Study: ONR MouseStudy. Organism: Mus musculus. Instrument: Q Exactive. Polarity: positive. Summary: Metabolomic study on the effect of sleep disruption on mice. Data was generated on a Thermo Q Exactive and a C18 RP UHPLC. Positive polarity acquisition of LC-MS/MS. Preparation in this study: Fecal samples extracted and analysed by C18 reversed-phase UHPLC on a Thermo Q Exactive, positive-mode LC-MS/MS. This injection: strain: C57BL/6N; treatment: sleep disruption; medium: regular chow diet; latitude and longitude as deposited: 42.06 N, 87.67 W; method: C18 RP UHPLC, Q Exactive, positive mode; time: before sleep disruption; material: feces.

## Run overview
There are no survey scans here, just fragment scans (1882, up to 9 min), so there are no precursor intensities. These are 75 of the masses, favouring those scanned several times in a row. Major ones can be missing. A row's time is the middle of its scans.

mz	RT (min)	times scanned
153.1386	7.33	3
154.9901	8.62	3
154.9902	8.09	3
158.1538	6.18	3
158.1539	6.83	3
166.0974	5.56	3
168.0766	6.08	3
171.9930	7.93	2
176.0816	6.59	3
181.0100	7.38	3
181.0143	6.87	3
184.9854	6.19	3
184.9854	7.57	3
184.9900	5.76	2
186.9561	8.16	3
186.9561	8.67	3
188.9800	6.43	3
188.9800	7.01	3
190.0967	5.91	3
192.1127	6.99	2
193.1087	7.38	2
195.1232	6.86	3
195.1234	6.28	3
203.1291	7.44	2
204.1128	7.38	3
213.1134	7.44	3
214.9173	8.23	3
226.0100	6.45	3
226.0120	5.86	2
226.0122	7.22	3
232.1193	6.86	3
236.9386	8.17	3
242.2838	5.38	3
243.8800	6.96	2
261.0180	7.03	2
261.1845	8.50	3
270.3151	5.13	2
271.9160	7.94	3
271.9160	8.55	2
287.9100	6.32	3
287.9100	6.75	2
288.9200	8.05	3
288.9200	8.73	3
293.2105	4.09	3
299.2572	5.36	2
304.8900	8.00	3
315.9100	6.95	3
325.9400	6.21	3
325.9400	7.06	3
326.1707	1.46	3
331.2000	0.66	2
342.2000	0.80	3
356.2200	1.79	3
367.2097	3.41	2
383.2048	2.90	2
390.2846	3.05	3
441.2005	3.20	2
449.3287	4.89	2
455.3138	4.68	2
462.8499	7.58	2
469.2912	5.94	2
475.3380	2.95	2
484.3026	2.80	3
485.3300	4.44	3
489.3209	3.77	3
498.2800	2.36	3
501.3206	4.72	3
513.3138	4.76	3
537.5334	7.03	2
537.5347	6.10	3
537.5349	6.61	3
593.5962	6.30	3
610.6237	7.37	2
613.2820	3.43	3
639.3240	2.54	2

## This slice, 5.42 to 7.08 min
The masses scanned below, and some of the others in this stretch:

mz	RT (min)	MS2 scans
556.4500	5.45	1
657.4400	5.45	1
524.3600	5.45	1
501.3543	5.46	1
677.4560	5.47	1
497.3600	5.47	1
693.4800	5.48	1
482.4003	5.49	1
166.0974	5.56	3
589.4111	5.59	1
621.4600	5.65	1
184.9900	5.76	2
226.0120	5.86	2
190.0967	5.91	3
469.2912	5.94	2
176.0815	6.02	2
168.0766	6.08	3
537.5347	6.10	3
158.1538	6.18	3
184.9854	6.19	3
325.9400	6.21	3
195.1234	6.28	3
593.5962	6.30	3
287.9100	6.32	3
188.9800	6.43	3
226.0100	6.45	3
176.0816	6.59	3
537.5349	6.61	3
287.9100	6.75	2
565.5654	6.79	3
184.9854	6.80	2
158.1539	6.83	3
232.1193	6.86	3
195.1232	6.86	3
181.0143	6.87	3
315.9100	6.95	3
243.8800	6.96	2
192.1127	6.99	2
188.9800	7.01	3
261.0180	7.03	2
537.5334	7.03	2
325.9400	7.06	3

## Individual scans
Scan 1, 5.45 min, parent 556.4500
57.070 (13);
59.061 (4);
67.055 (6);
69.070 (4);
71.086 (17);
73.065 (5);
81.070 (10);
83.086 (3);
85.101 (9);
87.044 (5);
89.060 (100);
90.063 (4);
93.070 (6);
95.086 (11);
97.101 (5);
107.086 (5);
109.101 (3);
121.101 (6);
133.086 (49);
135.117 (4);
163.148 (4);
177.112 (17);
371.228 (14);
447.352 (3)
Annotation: Small ions: 97.101 C7H13+, 95.086 C7H11+, 93.070 C7H9+, 89.060 C4H9O2+, 85.101 C6H13+, 81.070 C6H9+, 71.086 C5H11+, 67.055 C5H7+, 57.070 C4H9+. No formula scored well. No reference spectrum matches.

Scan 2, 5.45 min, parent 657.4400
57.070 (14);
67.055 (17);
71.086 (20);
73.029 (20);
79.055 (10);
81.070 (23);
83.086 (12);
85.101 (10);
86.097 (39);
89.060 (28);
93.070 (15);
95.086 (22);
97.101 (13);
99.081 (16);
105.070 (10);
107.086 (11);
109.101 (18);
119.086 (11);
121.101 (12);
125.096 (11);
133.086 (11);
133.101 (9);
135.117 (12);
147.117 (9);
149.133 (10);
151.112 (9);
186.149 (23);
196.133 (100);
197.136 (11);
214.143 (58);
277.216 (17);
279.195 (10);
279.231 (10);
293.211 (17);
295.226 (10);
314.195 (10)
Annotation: [M+NH4]+ of C33H57N3O9, probably Enniatin B, CC(C)C1OC(=O)C(C(C)C)N(C)C(=O)C(C(C)C)OC(=O)C(C(C)C)N(C)C(=O)C(C(C)C)OC(=O)C(C(C)C)N(C)C1=O. Class: Peptidomimetics.
Structure candidates for C33H57N3O9 [M+NH4]+, most likely first:
  0.80 Enniatin B, CC(C)C1OC(=O)C(C(C)C)N(C)C(=O)C(C(C)C)OC(=O)C(C(C)C)N(C)C(=O)C(C(C)C)OC(=O)C(C(C)C)N(C)C1=O
  0.20 something else
Peak formulas, by exact mass:
  295.226: C18H31O3+
  293.211: C18H29O3+
  279.231: C18H31O2+
  279.195: C17H27O3+
  277.216: C18H29O2+
  214.143: C11H20NO3+
  196.133: C11H18NO2+
  186.149: C10H20NO2+
  151.112: C10H15O+
  149.133: C11H17+
  147.117: C11H15+
  135.117: C10H15+
  133.101: C10H13+
  125.096: C8H13O+
  119.086: C9H11+
  109.101: C8H13+
  107.086: C8H11+
  105.070: C8H9+
  99.081: C6H11O+
  97.101: C7H13+
  95.086: C7H11+
  93.070: C7H9+
  86.097: C5H12N+
  85.101: C6H13+
  83.086: C6H11+
  81.070: C6H9+
  79.055: C6H7+
  73.029: C3H5O2+
  71.086: C5H11+
  67.055: C5H7+
  57.070: C4H9+

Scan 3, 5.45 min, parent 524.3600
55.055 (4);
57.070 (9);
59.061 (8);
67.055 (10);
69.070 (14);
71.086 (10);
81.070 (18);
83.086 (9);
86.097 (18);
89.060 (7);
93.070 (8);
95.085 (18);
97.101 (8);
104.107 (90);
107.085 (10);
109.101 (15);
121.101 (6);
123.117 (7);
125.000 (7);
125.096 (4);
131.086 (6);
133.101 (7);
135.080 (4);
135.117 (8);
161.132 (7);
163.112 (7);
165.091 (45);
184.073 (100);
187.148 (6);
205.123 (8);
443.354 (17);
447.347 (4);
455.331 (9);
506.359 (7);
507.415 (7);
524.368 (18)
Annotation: Small ions: 161.132 C12H17+, 135.117 C10H15+, 133.101 C10H13+, 131.086 C10H11+, 123.117 C9H15+, 109.101 C8H13+, 107.085 C8H11+, 104.107 C5H14NO+, 97.101 C7H13+, 95.085 C7H11+, 93.070 C7H9+, 89.060 C4H9O2+, 86.097 C5H12N+, 83.086 C6H11+, 81.070 C6H9+, 71.086 C5H11+, 69.070 C5H9+, 67.055 C5H7+, 59.061 C2H7N2+, 57.070 C4H9+. No formula scored well. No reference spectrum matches.

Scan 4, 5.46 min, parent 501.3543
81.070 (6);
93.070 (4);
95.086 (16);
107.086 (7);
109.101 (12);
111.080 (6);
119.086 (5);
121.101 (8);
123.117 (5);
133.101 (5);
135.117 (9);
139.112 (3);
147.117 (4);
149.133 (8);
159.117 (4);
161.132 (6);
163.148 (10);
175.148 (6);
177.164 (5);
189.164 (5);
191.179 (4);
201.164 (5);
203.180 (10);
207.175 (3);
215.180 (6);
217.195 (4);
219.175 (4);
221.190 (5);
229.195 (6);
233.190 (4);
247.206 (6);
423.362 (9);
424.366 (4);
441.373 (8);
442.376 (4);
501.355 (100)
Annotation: Ion formula probably C29H50NaO5+.
Peak formulas, by exact mass:
  501.355: C29H50NaO5+ precursor
  423.362: C28H48NaO+ (CH2O4 lost)
  247.206: C17H27O+
  233.190: C16H25O+
  229.195: C17H25+
  221.190: C15H25O+
  219.175: C15H23O+
  217.195: C16H25+
  215.180: C16H23+
  207.175: C14H23O+
  203.180: C15H23+
  201.164: C15H21+
  191.179: C14H23+
  189.164: C14H21+
  177.164: C13H21+
  175.148: C13H19+
  163.148: C12H19+
  161.132: C12H17+
  159.117: C12H15+
  149.133: C11H17+
  147.117: C11H15+
  139.112: C9H15O+
  135.117: C10H15+
  133.101: C10H13+
  123.117: C9H15+
  119.086: C9H11+
  111.080: C7H11O+
  109.101: C8H13+
  107.086: C8H11+
  95.086: C7H11+
  93.070: C7H9+
  81.070: C6H9+

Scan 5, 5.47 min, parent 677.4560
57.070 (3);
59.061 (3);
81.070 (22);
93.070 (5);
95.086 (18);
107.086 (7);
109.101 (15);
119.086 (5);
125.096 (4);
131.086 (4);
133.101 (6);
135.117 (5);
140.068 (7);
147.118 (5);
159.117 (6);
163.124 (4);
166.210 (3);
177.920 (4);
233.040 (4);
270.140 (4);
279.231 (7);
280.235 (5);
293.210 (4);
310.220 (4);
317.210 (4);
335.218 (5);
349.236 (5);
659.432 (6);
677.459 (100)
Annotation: Small ions: 159.117 C12H15+, 147.118 C11H15+, 135.117 C10H15+, 131.086 C10H11+, 119.086 C9H11+, 109.101 C8H13+, 107.086 C8H11+, 95.086 C7H11+, 93.070 C7H9+, 81.070 C6H9+, 59.061 C2H7N2+, 57.070 C4H9+. No formula scored well. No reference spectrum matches.

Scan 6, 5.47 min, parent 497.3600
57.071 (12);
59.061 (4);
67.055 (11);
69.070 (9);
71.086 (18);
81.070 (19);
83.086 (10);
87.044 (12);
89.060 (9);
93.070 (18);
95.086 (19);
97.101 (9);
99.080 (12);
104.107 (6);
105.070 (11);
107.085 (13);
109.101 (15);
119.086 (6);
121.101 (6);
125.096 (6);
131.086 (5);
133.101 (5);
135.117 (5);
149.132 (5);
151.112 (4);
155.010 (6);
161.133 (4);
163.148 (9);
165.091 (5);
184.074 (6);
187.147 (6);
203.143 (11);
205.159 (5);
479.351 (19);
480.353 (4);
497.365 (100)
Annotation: Neutral losses: H2O to 479.351. Small ions: 163.148 C12H19+, 161.133 C12H17+, 149.132 C11H17+, 135.117 C10H15+, 133.101 C10H13+, 131.086 C10H11+, 119.086 C9H11+, 109.101 C8H13+, 107.085 C8H11+, 105.070 C8H9+, 104.107 C5H14NO+, 97.101 C7H13+, 95.086 C7H11+, 93.070 C7H9+, 89.060 C4H9O2+, 87.044 C4H7O2+, 83.086 C6H11+, 81.070 C6H9+, 71.086 C5H11+, 69.070 C5H9+, 67.055 C5H7+, 59.061 C2H7N2+, 57.071 C4H9+. Formula candidates: C27H49N2O6+ 0.19. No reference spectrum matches.

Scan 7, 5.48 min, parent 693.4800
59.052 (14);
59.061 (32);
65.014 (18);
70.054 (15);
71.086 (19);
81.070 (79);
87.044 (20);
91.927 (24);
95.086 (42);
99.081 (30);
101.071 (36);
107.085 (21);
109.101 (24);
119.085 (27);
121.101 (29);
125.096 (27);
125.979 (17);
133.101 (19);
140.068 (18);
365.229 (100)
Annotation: Ion formula probably C34H70NaO12+. Another ion of the same compound would help confirm this.
Peak formulas, by exact mass:
  133.101: C10H13+
  125.096: C8H13O+
  119.085: C9H11+
  109.101: C8H13+
  107.085: C8H11+
  99.081: C6H11O+
  95.086: C7H11+
  87.044: C4H7O2+
  81.070: C6H9+
  71.086: C5H11+

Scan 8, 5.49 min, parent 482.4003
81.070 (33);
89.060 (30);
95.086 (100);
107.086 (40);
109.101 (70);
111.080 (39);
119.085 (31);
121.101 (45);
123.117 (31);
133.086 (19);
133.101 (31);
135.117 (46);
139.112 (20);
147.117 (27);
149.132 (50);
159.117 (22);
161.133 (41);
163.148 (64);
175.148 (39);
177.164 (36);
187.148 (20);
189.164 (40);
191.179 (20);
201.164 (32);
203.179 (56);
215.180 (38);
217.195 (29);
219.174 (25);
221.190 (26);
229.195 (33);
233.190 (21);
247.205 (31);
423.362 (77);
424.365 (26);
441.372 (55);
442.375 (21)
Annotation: The ion is C25H56NO7+. Class: Organooxygen compounds. This scan alone may not settle the call.
Peak formulas, by exact mass:
  247.205: C17H27O+
  233.190: C16H25O+
  229.195: C17H25+
  221.190: C15H25O+
  219.174: C15H23O+
  217.195: C16H25+
  215.180: C16H23+
  203.179: C15H23+
  201.164: C15H21+
  191.179: C14H23+
  189.164: C14H21+
  187.148: C14H19+
  177.164: C13H21+
  175.148: C13H19+
  163.148: C12H19+
  161.133: C12H17+
  159.117: C12H15+
  149.132: C11H17+
  147.117: C11H15+
  139.112: C9H15O+
  135.117: C10H15+
  133.101: C10H13+
  123.117: C9H15+
  119.085: C9H11+
  111.080: C7H11O+
  109.101: C8H13+
  107.086: C8H11+
  95.086: C7H11+
  81.070: C6H9+

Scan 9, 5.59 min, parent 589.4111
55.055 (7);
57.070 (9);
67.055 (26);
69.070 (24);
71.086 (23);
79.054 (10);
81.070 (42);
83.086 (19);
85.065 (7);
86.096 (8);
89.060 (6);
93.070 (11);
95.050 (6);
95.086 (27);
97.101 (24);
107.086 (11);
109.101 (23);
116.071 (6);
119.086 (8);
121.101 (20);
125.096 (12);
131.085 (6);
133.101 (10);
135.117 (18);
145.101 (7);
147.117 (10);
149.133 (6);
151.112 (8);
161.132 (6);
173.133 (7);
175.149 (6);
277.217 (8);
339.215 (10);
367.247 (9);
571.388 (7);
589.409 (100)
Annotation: Small ions: 173.133 C13H17+, 161.132 C12H17+, 149.133 C11H17+, 147.117 C11H15+, 145.101 C11H13+, 135.117 C10H15+, 131.085 C10H11+, 119.086 C9H11+, 116.071 C5H10NO2+, 109.101 C8H13+, 107.086 C8H11+, 97.101 C7H13+, 95.086 C7H11+, 93.070 C7H9+, 89.060 C4H9O2+, 86.096 C5H12N+, 83.086 C6H11+, 81.070 C6H9+, 79.054 C6H7+, 71.086 C5H11+, 69.070 C5H9+, 67.055 C5H7+, 57.070 C4H9+, 55.055 C4H7+. No formula scored well. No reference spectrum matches.

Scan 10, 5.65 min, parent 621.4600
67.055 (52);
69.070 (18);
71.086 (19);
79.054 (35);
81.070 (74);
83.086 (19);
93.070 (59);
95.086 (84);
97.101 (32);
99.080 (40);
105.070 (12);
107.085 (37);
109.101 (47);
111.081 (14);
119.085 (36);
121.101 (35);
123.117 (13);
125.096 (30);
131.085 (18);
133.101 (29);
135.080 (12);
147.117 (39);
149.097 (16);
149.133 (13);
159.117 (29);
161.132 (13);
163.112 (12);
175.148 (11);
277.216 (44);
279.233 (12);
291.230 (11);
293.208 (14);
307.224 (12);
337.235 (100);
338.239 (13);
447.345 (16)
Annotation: Small ions: 161.132 C12H17+, 159.117 C12H15+, 149.133 C11H17+, 147.117 C11H15+, 133.101 C10H13+, 131.085 C10H11+, 123.117 C9H15+, 119.085 C9H11+, 109.101 C8H13+, 107.085 C8H11+, 105.070 C8H9+, 97.101 C7H13+, 95.086 C7H11+, 93.070 C7H9+, 83.086 C6H11+, 81.070 C6H9+, 79.054 C6H7+, 71.086 C5H11+, 69.070 C5H9+, 67.055 C5H7+. Formula candidates: C33H65O10+ 0.20. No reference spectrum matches.

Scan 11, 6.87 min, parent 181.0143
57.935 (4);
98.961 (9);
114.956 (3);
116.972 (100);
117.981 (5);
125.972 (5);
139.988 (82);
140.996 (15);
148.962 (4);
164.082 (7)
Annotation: Likely inorganic or metal-containing ion.

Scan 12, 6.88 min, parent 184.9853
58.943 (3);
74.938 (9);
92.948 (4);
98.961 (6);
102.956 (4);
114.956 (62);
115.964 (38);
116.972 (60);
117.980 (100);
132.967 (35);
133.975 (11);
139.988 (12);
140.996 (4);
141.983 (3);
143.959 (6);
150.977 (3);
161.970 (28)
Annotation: Likely inorganic or metal-containing ion.

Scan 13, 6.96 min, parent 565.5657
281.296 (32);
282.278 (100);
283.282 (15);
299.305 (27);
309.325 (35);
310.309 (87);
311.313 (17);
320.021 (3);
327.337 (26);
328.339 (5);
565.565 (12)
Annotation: [M+H]+ of C36H72N2O2; probably N-[2-(hexadecanoylamino)ethyl]octadecanamide, CCCCCCCCCCCCCCCCCC(=O)NCCNC(=O)CCCCCCCCCCCCCCC or a near isomer. Class: Fatty Acyls.
Peak formulas, by exact mass:
  565.565: C36H73N2O2+ precursor
  327.337: C20H43N2O+
  310.309: C20H40NO+
  309.325: C20H41N2+
  299.305: C18H39N2O+
  282.278: C18H36NO+
  281.296: C18H37N2+

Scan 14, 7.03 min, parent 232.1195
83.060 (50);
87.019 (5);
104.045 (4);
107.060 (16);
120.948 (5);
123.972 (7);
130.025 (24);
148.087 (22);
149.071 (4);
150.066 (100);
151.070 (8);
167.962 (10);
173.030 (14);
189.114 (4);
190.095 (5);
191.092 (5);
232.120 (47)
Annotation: Likely formula C11H13N5O ([M+H]+, ion C11H14N5O+).
Peak formulas, by exact mass:
  232.120: C11H14N5O+ precursor
  191.092: C9H11N4O+ (C2H3N lost)
  150.066: C7H8N3O+ (C4H6N2 lost)
  148.087: C8H10N3+ (C3H4N2O lost)
  107.060: C6H7N2+
  83.060: C4H7N2+

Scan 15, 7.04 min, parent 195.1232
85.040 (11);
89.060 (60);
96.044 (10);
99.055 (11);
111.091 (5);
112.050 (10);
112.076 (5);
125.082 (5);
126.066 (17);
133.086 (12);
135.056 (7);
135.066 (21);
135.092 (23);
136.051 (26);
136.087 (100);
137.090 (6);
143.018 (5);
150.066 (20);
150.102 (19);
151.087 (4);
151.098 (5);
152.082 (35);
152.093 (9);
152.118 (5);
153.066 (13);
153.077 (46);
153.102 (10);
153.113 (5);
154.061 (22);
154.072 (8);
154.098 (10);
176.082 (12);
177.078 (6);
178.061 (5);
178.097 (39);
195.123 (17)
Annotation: Ion formula probably C9H15N4O+. Another ion of the same compound would help confirm this.
Peak formulas, by exact mass:
  195.123: C9H15N4O+ precursor
  178.097: C9H12N3O+ (NH3 lost)
  154.098: C7H12N3O+ (C2H3N lost)
  153.113: C7H13N4+ (C2H2O lost)
  153.102: C8H13N2O+ (CH2N2 lost)
  153.077: C6H9N4O+ (C3H6 lost)
  152.118: C8H14N3+ (HNCO lost)
  152.082: C7H10N3O+ (C2H5N lost)
  151.098: C7H11N4+ (C2H4O lost)
  151.087: C8H11N2O+ (CH4N2 lost)
  150.102: C8H12N3+ (CH3NO lost)
  150.066: C7H8N3O+ (C2H7N lost)
  136.087: C7H10N3+ (C2H5NO lost)
  136.051: C6H6N3O+ (C3H9N lost)
  135.092: C8H11N2+ (CH4N2O lost)
  135.066: C6H7N4+ (C3H8O lost)
  135.056: C7H7N2O+ (C2H8N2 lost)
  126.066: C5H8N3O+ (C4H7N lost)
  125.082: C5H9N4+ (C4H6O lost)
  112.076: C6H10NO+ (C3H5N3 lost)
  112.050: C4H6N3O+ (C5H9N lost)
  111.091: C6H11N2+ (C3H4N2O lost)
  99.055: C4H7N2O+ (C5H8N2 lost)
  96.044: C5H6NO+ (C4H9N3 lost)
  85.040: C3H5N2O+

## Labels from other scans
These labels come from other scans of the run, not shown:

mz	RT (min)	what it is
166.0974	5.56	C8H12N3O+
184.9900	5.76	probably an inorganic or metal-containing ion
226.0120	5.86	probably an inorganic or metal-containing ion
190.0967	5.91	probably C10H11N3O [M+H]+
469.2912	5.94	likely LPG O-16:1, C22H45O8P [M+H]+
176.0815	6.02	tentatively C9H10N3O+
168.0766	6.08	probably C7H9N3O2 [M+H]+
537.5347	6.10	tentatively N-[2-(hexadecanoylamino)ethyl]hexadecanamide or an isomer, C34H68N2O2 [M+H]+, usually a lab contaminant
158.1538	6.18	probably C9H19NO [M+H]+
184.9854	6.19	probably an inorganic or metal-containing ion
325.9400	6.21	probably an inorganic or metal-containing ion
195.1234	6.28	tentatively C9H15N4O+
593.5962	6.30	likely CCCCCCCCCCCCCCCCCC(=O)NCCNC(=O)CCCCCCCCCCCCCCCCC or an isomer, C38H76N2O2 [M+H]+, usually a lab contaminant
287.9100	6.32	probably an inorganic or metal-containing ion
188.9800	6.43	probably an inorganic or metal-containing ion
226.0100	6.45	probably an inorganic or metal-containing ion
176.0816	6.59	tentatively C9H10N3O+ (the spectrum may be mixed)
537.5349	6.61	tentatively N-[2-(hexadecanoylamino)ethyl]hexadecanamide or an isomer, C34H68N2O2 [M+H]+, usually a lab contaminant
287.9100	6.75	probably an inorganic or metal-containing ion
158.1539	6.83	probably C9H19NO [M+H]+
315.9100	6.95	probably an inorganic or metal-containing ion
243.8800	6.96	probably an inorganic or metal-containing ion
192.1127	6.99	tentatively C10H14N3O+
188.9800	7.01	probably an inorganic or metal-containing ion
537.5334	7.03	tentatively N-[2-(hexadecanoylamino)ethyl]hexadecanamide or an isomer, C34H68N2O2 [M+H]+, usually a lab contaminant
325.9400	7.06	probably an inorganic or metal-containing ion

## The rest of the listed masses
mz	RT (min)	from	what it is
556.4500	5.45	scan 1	unknown
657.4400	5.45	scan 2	likely Enniatin B, C33H57N3O9 [M+NH4]+
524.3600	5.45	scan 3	unknown
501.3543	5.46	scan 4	tentatively C29H50NaO5+
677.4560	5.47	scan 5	unknown
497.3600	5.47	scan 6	unknown
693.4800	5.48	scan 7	tentatively C34H70NaO12+
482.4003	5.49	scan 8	probably C25H56NO7+
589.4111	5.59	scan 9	unknown
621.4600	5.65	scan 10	unknown
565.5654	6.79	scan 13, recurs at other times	likely N-[2-(hexadecanoylamino)ethyl]octadecanamide or an isomer, C36H72N2O2 [M+H]+, usually a lab contaminant (perhaps background, or a peak's tail)
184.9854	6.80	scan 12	probably an inorganic or metal-containing ion
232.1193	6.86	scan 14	probably C11H13N5O [M+H]+
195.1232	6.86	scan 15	tentatively C9H15N4O+
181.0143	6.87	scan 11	probably an inorganic or metal-containing ion
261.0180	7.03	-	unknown